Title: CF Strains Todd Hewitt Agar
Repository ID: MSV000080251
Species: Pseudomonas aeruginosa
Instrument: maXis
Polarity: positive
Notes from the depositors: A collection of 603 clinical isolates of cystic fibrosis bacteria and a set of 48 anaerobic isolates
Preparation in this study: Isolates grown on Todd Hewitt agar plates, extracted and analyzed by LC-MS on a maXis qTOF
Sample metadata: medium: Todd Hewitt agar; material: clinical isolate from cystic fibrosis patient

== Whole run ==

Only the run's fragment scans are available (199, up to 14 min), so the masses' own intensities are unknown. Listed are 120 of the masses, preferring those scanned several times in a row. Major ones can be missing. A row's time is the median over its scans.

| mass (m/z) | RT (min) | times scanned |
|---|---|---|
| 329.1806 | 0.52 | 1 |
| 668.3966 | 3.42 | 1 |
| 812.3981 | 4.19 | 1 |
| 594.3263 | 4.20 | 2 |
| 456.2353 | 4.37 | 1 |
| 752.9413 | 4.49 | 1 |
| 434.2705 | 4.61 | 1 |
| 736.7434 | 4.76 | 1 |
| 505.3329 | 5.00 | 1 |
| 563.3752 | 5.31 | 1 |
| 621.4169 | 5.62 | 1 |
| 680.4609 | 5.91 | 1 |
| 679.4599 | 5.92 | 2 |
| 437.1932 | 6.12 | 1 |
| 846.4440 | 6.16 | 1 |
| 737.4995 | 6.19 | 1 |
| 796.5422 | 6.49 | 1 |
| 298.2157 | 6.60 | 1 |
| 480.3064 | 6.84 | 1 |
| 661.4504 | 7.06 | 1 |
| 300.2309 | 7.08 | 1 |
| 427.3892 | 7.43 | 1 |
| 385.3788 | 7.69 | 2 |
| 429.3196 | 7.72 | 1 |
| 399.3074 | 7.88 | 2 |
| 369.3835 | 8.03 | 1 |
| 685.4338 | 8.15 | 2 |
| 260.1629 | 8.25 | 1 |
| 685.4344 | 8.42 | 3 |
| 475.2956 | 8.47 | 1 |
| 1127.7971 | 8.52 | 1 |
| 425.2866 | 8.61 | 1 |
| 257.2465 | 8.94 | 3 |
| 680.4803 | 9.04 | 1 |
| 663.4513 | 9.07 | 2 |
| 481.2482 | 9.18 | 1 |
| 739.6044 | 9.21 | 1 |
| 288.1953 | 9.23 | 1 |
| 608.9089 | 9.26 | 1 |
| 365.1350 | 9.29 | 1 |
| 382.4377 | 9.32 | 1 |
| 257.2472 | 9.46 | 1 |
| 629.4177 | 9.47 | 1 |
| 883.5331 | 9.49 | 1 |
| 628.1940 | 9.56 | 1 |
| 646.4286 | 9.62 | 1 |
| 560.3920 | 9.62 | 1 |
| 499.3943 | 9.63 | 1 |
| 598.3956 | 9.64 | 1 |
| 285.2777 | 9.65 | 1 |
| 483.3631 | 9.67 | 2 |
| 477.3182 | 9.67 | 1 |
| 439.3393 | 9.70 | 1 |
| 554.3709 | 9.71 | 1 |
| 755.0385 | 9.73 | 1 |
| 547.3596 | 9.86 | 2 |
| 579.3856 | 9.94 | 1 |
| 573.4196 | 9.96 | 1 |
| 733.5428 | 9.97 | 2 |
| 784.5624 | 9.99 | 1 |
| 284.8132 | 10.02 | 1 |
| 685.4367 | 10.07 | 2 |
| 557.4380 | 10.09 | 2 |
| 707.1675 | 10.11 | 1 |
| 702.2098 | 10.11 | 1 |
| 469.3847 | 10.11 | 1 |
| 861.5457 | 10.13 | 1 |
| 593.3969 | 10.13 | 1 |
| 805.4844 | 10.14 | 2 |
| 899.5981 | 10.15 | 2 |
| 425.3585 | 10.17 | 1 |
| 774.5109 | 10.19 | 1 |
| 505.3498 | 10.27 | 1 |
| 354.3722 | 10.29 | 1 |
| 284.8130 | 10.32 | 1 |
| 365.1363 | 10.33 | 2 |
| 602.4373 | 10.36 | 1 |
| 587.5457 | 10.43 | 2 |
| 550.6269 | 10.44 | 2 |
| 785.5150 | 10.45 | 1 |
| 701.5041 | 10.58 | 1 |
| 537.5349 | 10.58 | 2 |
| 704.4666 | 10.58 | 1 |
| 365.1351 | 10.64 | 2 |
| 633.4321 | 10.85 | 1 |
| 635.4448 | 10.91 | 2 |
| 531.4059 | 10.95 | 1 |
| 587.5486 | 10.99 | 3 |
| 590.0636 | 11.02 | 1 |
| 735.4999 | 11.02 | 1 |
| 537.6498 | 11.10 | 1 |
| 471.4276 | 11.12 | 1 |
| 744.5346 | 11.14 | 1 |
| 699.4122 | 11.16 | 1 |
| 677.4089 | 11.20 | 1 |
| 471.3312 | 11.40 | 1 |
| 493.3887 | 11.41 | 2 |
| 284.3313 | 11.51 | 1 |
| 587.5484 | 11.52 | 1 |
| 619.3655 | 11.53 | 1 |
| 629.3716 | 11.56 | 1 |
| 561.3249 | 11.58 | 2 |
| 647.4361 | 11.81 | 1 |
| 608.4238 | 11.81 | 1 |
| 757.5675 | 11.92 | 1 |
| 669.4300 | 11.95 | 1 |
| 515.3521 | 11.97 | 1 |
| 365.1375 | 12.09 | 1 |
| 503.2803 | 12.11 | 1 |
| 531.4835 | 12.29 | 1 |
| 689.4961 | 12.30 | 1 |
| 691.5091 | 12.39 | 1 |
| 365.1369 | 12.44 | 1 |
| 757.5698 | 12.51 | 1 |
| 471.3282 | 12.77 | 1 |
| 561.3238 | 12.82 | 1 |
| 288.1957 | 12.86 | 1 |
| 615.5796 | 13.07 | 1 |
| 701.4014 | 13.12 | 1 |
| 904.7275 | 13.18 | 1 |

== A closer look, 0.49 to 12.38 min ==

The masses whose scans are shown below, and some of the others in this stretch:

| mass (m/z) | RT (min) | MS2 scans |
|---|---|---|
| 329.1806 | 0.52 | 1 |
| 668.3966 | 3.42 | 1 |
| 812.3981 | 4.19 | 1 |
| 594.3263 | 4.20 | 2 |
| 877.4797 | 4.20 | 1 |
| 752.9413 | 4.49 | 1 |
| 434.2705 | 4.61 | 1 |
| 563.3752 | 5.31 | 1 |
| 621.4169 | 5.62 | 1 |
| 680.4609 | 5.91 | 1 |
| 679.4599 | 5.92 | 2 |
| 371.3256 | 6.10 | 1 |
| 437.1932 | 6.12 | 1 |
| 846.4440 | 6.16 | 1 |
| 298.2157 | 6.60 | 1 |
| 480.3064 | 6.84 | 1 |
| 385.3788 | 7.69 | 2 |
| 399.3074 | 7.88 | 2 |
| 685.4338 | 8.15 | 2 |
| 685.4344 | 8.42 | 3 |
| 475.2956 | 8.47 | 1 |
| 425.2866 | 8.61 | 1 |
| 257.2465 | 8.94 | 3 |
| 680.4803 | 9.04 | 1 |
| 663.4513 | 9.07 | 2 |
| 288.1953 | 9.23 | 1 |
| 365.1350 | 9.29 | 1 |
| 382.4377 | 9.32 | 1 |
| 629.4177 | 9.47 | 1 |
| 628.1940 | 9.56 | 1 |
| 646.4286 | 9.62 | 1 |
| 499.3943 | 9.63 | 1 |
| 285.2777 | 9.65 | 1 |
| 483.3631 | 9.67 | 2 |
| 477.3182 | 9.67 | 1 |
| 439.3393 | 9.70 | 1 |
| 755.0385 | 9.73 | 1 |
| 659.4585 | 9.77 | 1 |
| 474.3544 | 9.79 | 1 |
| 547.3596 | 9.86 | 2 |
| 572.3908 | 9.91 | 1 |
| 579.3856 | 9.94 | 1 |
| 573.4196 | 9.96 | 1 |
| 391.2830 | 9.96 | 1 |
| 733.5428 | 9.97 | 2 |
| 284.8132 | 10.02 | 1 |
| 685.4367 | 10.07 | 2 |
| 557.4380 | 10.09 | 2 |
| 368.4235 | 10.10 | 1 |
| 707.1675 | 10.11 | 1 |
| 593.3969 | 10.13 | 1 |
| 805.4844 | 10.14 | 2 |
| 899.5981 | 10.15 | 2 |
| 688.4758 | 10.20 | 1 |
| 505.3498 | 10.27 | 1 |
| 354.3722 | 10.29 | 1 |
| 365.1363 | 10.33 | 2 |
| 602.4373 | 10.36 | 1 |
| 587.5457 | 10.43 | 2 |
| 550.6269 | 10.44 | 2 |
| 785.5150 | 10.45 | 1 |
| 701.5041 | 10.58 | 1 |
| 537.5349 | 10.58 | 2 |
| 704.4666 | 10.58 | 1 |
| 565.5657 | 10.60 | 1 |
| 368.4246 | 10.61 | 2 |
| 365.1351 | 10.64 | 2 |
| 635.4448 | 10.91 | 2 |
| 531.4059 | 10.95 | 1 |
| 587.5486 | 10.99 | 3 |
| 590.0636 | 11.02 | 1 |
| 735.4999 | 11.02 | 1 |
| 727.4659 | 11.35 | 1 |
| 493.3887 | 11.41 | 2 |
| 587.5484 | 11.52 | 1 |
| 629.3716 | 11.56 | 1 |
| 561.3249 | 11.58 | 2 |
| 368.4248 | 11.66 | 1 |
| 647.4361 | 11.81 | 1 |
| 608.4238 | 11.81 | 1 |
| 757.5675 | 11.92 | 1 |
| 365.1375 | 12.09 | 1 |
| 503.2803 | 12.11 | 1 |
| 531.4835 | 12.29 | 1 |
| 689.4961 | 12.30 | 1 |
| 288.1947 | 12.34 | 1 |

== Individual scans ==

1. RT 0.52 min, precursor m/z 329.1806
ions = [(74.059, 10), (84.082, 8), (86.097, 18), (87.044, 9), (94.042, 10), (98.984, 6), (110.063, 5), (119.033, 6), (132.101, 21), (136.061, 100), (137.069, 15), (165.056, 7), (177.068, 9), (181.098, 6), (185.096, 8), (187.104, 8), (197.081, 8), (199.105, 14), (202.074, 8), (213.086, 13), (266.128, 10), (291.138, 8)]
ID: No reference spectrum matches. No formula scored well. By mass alone: 87.044 C4H7O2+, 86.097 C5H12N+, 84.082 C5H10N+, 74.059 C3H8NO+.

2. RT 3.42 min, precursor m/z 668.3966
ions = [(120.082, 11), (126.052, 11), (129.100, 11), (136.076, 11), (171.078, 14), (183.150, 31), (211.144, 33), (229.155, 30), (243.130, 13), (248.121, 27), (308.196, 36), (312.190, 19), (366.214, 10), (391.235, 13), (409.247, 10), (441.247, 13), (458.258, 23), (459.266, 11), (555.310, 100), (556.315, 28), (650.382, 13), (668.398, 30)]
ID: Tentatively CCC(C)C(N)C(=O)N1CCCC1C(=O)N1CCCC1C(=O)NC(CC(C)C)C(=O)NC(C(=O)NC(CCC(N)=O)C(=O)O)C(C)O or a related isomer (C31H53N7O9, [M+H]+). Estimated probability 0.52. Class: Polypeptides.
Structure candidates for C31H53N7O9 [M+H]+, most likely first:
- CCC(C)C(N)C(=O)N1CCCC1C(=O)N1CCCC1C(=O)NC(CC(C)C)C(=O)NC(C(=O)NC(CCC(N)=O)C(=O)O)C(C)O, p=0.37
- CCC(C)C(N)C(=O)N1CCCC1C(=O)N1CCCC1C(=O)NC(C(=O)NC(C(=O)NC(CCC(N)=O)C(=O)O)C(C)O)C(C)CC (in silico), p=0.03
- not listed, p=0.60
Peak assignments:
- 120.082 C8H10N+
- 136.076 C8H10NO+
- 183.150 C10H19N2O+
- 211.144 C11H19N2O2+
- 229.155 C11H21N2O3+
- 243.130 C6H19N4O6+
- 308.196 C16H26N3O3+
- 555.310 C25H43N6O8+ (C6H11NO lost)
- 650.382 C31H52N7O8+ (H2O lost)
- 668.398 C31H54N7O9+ precursor

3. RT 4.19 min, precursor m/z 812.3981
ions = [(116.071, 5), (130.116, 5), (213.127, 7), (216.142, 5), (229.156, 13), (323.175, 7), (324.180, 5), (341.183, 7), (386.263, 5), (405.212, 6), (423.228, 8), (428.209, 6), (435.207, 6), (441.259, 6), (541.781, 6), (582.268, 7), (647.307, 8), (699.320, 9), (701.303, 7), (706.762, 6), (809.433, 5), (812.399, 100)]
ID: Ion formula probably C41H55N7NaO9+. This ion alone may not settle the call. Estimated probability 0.64.
Peak assignments:
- 116.071 C5H10NO2+
- 213.127 C15H17O+
- 216.142 C6H19N5NaO2+
- 812.399 C41H55N7NaO9+ precursor

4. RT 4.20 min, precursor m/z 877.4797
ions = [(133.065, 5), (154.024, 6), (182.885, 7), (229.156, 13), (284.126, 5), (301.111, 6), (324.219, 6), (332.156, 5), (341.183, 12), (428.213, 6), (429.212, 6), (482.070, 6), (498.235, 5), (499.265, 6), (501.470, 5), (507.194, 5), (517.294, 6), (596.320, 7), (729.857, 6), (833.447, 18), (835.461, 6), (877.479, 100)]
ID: Ion formula probably C43H66N8NaO10+. This ion alone may not settle the call. Estimated probability 0.75.
Peak assignments:
- 133.065 C9H9O+
- 154.024 C5H4N3O3+
- 324.219 C19H26N5+
- 835.461 C41H64N8NaO9+ (C2H2O lost)
- 877.479 C43H66N8NaO10+ precursor

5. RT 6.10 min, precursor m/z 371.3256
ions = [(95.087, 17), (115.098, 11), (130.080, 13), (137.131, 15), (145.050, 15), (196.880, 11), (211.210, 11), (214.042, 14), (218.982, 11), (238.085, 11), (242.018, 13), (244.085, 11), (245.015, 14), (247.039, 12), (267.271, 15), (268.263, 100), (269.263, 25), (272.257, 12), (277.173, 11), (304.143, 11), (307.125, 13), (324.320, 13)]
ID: Ion formula C21H43N2O3+; adduct and structure open. This scan alone may not settle the call. Some main peaks are unassigned, so the spectrum may be mixed.

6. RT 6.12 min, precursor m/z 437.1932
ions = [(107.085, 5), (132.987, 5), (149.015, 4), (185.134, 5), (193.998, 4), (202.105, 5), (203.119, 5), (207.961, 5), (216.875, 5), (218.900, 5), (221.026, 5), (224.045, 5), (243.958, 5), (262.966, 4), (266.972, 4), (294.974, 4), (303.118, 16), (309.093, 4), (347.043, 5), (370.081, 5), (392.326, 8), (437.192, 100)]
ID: Ion formula C24H30NaO6+; adduct and structure open. This ion alone may not settle the call.

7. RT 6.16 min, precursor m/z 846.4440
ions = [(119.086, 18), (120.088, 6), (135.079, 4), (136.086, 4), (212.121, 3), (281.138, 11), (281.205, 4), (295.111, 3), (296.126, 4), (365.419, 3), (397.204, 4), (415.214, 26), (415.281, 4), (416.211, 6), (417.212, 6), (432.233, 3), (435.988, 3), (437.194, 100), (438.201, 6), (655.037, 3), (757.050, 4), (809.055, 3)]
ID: Ion formula probably C48H64NO12+. This ion alone may not settle the call. Estimated probability 0.72.
Peak assignments:
- 119.086 C9H11+
- 281.138 C15H21O5+
- 415.214 C17H35O11+
- 415.281 C26H39O4+
- 416.211 C16H34NO11+
- 417.212 C20H33O9+
- 437.194 C26H29O6+

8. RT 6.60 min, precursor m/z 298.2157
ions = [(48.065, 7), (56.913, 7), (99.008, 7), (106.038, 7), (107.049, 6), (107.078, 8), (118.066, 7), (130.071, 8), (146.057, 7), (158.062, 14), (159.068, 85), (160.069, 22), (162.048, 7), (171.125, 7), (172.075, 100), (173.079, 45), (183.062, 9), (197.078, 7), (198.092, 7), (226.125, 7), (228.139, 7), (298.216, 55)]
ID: C20H28NO+; most likely C20H27NO as [M+H]+. No structure assigned. This scan alone may not settle the call. Estimated probability 0.87.
Peak assignments:
- 107.049 C7H7O+ (C13H21N lost)
- 118.066 C8H8N+ (C12H20O lost)
- 172.075 C11H10NO+ (C9H18 lost)
- 198.092 C13H12NO+ (C7H16 lost)
- 228.139 C15H18NO+ (C5H10 lost)
- 298.216 C20H28NO+ precursor

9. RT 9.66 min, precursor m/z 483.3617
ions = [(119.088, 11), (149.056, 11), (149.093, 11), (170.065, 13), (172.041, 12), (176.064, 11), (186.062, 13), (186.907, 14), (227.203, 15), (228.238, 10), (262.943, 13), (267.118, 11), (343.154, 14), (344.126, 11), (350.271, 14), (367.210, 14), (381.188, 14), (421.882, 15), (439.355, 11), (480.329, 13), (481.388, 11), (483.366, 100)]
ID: Ion formula probably C26H52NaO6+. This ion alone may not settle the call. Some main peaks are unassigned, so the spectrum may be mixed.

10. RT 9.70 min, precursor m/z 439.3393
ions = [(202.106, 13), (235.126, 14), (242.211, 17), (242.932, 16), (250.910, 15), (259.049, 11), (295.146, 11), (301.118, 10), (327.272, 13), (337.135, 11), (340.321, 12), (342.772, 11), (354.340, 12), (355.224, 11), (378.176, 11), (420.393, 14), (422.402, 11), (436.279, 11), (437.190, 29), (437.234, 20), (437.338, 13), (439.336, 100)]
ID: Ion formula probably C24H48NaO5+. This ion alone may not settle the call. Some main peaks are unassigned, so the spectrum may be mixed.

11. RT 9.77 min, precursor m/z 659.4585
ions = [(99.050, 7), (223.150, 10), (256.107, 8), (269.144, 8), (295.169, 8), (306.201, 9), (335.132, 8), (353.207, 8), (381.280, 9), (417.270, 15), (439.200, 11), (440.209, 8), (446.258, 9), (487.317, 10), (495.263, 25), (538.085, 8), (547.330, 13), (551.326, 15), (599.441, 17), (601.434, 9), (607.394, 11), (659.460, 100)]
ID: C36H64N2NaO7+; most likely C36H64N2O7 as [M+Na]+. No structure assigned. This scan alone may not settle the call. Estimated probability 0.83.
Peak assignments:
- 269.144 C11H22N2NaO4+
- 295.169 C20H23O2+
- 306.201 C16H29NNaO3+
- 381.280 C19H41O7+
- 547.330 C28H48N2NaO7+ (C8H16 lost)
- 659.460 C36H64N2NaO7+ precursor

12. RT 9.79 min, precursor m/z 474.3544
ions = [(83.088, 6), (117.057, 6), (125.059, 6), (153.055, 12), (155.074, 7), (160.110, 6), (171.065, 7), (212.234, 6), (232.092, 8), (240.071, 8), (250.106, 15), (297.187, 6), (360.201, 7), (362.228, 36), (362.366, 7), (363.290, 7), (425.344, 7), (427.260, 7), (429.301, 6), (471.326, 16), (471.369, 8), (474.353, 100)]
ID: Ion formula probably C29H48NO4+. This scan alone may not settle the call.

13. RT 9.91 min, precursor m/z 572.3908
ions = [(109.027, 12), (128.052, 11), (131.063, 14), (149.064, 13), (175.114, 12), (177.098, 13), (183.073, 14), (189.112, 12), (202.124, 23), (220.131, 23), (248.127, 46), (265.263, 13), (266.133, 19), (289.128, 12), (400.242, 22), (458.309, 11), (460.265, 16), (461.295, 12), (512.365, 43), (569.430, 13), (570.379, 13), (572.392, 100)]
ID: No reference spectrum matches. Ranked ion formulas (unconfirmed): C29H54N3O8+ 0.11. Mass differences fit C2H4O2 to 512.365.

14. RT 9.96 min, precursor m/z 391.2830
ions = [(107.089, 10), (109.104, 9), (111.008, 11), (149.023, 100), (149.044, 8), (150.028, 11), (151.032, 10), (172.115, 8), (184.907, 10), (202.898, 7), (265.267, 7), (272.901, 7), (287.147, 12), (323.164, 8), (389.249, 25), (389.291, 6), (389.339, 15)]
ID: C24H39O4+; most likely C24H38O4 as [M+H]+. No structure assigned. This scan alone may not settle the call. Estimated probability 0.85.
Structure candidates for C24H38O4 [M+H]+, most likely first:
- 2-O-octan-3-yl 1-O-octyl benzene-1,2-dicarboxylate, CCCCCCCCOC(=O)c1ccccc1C(=O)OC(CC)CCCCC, p=0.05
- Dioctyl Phthalate, CCCCCCCCOC(=O)c1ccccc1C(=O)OCCCCCCCC, p=0.04
- 2-hexadecoxycarbonylbenzoic acid, CCCCCCCCCCCCCCCCOC(=O)c1ccccc1C(=O)O, p=0.04
- not listed, p=0.87
Peak assignments:
- 111.008 C5H3O3+
- 149.023 C8H5O3+

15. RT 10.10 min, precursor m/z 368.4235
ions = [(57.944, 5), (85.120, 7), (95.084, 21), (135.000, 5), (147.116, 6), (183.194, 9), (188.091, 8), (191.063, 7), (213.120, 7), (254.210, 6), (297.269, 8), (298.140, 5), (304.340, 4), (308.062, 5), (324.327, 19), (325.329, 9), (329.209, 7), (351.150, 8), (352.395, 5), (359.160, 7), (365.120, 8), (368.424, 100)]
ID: Ion formula probably C25H54N+. This scan alone may not settle the call.

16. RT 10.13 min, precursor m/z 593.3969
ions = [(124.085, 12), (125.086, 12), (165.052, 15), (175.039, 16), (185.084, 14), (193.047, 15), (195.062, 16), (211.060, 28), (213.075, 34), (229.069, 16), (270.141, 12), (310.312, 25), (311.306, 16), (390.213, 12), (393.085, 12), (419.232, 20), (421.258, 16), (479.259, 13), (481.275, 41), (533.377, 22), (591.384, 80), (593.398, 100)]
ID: Ion formula probably C32H58NaO8+. This scan alone may not settle the call.

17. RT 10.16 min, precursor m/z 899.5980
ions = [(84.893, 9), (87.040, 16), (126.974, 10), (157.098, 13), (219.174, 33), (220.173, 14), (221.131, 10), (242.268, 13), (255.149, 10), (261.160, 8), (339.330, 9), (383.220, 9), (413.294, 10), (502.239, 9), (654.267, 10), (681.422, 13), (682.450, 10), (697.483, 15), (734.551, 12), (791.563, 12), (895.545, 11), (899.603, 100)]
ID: Ion formula probably C56H83O9+. This ion alone may not settle the call.

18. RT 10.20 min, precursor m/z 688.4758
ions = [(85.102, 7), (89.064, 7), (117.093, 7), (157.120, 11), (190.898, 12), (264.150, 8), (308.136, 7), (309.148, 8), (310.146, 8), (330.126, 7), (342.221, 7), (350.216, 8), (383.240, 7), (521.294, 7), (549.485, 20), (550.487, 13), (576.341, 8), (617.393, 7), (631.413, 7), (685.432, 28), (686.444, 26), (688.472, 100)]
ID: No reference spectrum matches. No formula scored well. By mass alone: 85.102 C6H13+.

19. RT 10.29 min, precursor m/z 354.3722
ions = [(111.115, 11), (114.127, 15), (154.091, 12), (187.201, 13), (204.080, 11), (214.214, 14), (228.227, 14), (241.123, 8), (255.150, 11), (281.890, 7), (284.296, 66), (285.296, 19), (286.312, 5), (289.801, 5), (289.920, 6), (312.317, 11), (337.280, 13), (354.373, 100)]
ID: Tentatively N-undecyldodecanamide, CCCCCCCCCCCNC(=O)CCCCCCCCCCC or a related isomer (C23H47NO, [M+H]+).

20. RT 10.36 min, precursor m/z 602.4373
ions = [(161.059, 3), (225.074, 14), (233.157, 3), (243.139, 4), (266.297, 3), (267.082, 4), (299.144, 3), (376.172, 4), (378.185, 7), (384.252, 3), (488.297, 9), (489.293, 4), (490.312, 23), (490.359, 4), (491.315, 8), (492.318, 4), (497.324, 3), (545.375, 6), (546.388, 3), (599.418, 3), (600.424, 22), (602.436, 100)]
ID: Ion formula probably C34H61NNaO6+. This scan alone may not settle the call. Estimated probability 0.77.
Peak assignments:
- 161.059 C10H9O2+
- 243.139 C16H19O2+
- 267.082 C11H16NaO6+
- 376.172 C18H27NNaO6+
- 378.185 C18H29NNaO6+
- 384.252 C22H35NNaO3+
- 488.297 C26H43NNaO6+ (C8H18 lost)
- 490.312 C26H45NNaO6+ (C8H16 lost)
- 545.375 C31H54NaO6+ (C3H7N lost)
- 602.436 C34H61NNaO6+ precursor

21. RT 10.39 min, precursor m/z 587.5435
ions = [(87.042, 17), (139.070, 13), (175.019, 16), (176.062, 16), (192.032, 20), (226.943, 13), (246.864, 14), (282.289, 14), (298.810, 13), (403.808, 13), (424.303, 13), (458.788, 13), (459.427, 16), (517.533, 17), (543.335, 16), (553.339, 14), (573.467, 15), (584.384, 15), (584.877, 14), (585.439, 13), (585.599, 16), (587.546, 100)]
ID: Ion formula probably C36H72N2NaO2+. This ion alone may not settle the call. Some main peaks are unassigned, so the spectrum may be mixed.

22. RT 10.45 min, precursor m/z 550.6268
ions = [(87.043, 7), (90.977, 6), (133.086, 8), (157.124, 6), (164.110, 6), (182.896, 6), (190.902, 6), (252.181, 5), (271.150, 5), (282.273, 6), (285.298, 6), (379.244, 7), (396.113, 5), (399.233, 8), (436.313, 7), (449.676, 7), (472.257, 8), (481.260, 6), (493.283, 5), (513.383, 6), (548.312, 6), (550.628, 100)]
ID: Ion formula probably C38H80N+. This scan alone may not settle the call.

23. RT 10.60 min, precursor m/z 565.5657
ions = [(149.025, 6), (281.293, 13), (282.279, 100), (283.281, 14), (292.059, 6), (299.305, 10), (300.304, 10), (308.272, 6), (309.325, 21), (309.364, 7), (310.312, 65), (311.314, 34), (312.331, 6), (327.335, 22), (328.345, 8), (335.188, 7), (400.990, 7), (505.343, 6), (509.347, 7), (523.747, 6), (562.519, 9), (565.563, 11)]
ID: [M+H]+ of C36H72N2O2; probably N-[2-(hexadecanoylamino)ethyl]octadecanamide, CCCCCCCCCCCCCCCCCC(=O)NCCNC(=O)CCCCCCCCCCCCCCC or a near isomer. Estimated probability 0.74. Class: Fatty Acyls.
Peak assignments:
- 281.293 C18H37N2+
- 282.279 C18H36NO+
- 299.305 C18H39N2O+
- 309.325 C20H41N2+
- 310.312 C20H40NO+
- 327.335 C20H43N2O+
- 565.563 C36H73N2O2+ precursor

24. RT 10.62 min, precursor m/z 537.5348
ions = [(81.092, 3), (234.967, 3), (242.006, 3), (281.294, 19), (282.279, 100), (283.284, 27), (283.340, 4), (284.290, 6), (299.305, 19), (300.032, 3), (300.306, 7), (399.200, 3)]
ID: Ion formula probably C34H69N2O2+. This scan alone may not settle the call. Estimated probability 0.82.
Structure candidates for C34H68N2O2 [M+H]+, most likely first:
- N-[2-(hexadecanoylamino)ethyl]hexadecanamide, CCCCCCCCCCCCCCCC(=O)NCCNC(=O)CCCCCCCCCCCCCCC, p=0.21
- 2-hexyl-N-[2-(2-hexyldecanoylamino)ethyl]decanamide, CCCCCCCCC(CCCCCC)C(=O)NCCNC(=O)C(CCCCCC)CCCCCCCC, p=0.04
- not listed, p=0.75
Peak assignments:
- 281.294 C18H37N2+
- 282.279 C18H36NO+
- 299.305 C18H39N2O+

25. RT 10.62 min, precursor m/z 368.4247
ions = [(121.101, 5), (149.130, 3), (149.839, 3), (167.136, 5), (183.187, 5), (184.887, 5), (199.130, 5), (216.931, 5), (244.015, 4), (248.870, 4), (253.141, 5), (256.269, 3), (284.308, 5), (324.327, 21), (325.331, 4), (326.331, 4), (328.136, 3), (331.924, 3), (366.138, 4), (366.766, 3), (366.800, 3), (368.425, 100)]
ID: Ion formula probably C25H54N+. This scan alone may not settle the call.

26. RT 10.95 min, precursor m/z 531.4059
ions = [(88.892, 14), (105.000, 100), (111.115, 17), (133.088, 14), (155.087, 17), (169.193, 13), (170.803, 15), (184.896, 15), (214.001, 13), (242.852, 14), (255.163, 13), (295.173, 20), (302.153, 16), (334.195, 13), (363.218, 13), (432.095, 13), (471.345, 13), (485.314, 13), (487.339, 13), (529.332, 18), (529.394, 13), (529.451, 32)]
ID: C30H59O5S+; most likely C30H58O5S as [M+H]+. No structure assigned. Some main peaks are unassigned, so the spectrum may be mixed.

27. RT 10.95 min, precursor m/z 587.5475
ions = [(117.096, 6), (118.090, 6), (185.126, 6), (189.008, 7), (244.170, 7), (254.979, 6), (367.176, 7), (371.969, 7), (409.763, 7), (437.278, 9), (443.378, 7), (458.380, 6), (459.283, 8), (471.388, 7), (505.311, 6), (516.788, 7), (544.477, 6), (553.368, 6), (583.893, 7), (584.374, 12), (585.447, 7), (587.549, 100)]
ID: Ion formula probably C36H72N2NaO2+. This ion alone may not settle the call.

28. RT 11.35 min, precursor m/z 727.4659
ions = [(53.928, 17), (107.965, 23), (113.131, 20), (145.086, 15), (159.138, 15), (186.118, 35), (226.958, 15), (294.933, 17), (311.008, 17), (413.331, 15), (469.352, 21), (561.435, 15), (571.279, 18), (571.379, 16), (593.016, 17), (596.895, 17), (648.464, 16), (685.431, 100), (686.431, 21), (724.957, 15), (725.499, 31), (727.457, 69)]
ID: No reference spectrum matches. No formula scored well. By mass alone: 159.138 C9H19O2+, 113.131 C8H17+.

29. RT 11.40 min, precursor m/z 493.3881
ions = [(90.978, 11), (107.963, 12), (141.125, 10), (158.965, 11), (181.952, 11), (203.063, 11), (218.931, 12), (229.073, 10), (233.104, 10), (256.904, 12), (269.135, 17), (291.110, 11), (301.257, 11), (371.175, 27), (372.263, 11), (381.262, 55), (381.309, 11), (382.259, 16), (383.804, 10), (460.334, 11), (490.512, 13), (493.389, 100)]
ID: Ion formula probably C28H54NaO5+. This scan alone may not settle the call. Some main peaks are unassigned, so the spectrum may be mixed.

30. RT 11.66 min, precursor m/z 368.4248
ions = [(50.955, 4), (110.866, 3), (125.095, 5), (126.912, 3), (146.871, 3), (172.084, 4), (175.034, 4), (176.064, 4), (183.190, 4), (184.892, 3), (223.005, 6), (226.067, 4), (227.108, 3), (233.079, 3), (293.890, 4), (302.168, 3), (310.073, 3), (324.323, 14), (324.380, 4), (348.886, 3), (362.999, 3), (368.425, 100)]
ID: Ion formula probably C25H54N+.

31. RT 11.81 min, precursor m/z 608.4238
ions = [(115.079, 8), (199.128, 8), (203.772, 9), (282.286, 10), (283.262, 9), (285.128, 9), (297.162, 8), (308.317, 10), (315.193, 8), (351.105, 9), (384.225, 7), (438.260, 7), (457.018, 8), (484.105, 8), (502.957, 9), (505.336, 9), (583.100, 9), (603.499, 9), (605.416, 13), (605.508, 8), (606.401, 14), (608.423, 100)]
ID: Ion formula probably C36H60NNaO3P+. This ion alone may not settle the call.

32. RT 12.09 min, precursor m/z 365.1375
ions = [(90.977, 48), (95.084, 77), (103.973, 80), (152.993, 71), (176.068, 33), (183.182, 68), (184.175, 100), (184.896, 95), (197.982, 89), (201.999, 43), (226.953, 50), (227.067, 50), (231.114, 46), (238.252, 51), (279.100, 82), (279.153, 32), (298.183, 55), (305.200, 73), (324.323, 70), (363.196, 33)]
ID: Ion formula probably C20H22NaO5+. This scan alone may not settle the call. Some main peaks are unassigned, so the spectrum may be mixed.

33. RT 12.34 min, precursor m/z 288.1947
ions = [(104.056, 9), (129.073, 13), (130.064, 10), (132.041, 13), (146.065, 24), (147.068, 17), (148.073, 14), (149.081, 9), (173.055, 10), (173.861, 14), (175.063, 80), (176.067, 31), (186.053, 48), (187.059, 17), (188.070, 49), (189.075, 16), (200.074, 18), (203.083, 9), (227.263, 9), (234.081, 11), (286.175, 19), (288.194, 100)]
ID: Ion formula C18H26NO2+; adduct and structure open. This scan alone may not settle the call.

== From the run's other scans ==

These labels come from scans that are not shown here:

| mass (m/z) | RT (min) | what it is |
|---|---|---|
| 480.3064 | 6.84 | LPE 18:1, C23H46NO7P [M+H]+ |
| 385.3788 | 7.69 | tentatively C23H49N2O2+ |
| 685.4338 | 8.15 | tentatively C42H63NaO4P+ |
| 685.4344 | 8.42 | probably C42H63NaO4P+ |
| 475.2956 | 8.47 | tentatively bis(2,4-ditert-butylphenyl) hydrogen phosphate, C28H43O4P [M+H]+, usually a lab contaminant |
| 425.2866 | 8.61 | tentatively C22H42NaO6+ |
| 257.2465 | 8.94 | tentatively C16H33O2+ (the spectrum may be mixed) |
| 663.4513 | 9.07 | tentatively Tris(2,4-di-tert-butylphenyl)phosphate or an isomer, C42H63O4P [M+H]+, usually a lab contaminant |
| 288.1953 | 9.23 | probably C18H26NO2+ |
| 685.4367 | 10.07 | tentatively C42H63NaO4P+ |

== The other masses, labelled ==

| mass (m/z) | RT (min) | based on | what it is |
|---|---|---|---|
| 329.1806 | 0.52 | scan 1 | unknown |
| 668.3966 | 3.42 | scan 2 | tentatively CCC(C)C(N)C(=O)N1CCCC1C(=O)N1CCCC1C(=O)NC(CC(C)C)C(=O)NC(C(=O)NC(CCC(N)=O)C(=O)O)C(C)O or an isomer, C31H53N7O9 [M+H]+ |
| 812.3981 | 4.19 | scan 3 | tentatively C41H55N7NaO9+ |
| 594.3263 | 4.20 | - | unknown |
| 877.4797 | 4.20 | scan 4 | tentatively C43H66N8NaO10+ |
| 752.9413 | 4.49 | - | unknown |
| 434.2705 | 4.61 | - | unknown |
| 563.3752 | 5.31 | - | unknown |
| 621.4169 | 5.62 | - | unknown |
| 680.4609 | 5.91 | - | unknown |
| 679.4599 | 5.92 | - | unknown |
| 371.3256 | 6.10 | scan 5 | probably C21H43N2O3+ (the spectrum may be mixed) |
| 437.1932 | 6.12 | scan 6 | probably C24H30NaO6+ |
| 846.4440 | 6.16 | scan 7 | tentatively C48H64NO12+ |
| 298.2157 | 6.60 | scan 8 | probably C20H27NO [M+H]+ |
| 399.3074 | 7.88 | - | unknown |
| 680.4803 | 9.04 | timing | probably [M+NH4]+ of the molecule that gives 663.4513 (tentatively Tris(2,4-di-tert-butylphenyl)phosphate or an isomer), usually a lab contaminant |
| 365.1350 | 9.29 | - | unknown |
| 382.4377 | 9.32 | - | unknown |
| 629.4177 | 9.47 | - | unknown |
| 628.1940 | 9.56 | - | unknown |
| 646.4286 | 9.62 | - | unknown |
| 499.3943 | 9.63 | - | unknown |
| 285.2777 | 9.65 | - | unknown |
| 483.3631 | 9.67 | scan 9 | tentatively C26H52NaO6+ (the spectrum may be mixed) |
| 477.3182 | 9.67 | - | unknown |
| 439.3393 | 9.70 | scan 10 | tentatively C24H48NaO5+ (the spectrum may be mixed) |
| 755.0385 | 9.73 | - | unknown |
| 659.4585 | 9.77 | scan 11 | probably C36H64N2O7 [M+Na]+ |
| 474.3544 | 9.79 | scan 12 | tentatively C29H48NO4+ |
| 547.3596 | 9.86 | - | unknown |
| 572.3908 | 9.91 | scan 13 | unknown |
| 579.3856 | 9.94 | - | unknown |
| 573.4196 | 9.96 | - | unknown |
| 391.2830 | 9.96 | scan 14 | probably C24H38O4 [M+H]+ |
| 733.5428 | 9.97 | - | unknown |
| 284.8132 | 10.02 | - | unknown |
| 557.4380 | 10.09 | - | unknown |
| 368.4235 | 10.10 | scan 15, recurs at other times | tentatively C25H54N+ (perhaps background, or a peak's tail) |
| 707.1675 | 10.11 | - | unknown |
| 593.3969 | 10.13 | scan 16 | tentatively C32H58NaO8+ |
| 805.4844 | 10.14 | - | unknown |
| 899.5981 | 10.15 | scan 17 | tentatively C56H83O9+ |
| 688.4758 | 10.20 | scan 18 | unknown |
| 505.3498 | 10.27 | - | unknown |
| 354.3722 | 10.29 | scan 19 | tentatively N-undecyldodecanamide or an isomer, C23H47NO [M+H]+ |
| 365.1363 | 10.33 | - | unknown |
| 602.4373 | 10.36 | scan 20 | tentatively C34H61NNaO6+ |
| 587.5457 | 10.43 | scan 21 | tentatively C36H72N2NaO2+ (the spectrum may be mixed) |
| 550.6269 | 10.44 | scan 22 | tentatively C38H80N+ |
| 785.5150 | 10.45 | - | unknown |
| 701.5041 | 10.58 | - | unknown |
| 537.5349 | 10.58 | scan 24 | tentatively C34H69N2O2+ |
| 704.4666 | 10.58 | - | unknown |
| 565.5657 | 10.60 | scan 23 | likely N-[2-(hexadecanoylamino)ethyl]octadecanamide or an isomer, C36H72N2O2 [M+H]+, usually a lab contaminant |
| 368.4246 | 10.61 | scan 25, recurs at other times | tentatively C25H54N+ (perhaps background, or a peak's tail) |
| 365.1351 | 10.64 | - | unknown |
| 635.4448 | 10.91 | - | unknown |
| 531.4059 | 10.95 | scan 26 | probably C30H58O5S [M+H]+ (the spectrum may be mixed) |
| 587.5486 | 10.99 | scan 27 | tentatively C36H72N2NaO2+ |
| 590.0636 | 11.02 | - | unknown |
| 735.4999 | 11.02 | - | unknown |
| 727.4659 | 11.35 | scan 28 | unknown |
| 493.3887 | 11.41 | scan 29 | tentatively C28H54NaO5+ (the spectrum may be mixed) |
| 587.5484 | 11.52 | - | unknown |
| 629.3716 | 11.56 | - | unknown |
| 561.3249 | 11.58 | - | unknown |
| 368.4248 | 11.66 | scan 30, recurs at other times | tentatively C25H54N+ (perhaps background, or a peak's tail) |
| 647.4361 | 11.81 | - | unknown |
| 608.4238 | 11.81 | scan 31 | tentatively C36H60NNaO3P+ |
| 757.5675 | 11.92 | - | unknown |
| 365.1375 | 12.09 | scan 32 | tentatively C20H22NaO5+ (the spectrum may be mixed) |
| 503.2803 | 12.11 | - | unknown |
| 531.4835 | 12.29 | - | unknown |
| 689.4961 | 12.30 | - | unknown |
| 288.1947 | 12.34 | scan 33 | probably C18H26NO2+ |

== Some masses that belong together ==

- At 9.07 min, 2 masses probably come from one molecule, tentatively Tris(2,4-di-tert-butylphenyl)phosphate or an isomer (C42H63O4P), usually a lab contaminant: 663.4513 [M+H]+ and 680.4803 [M+NH4]+.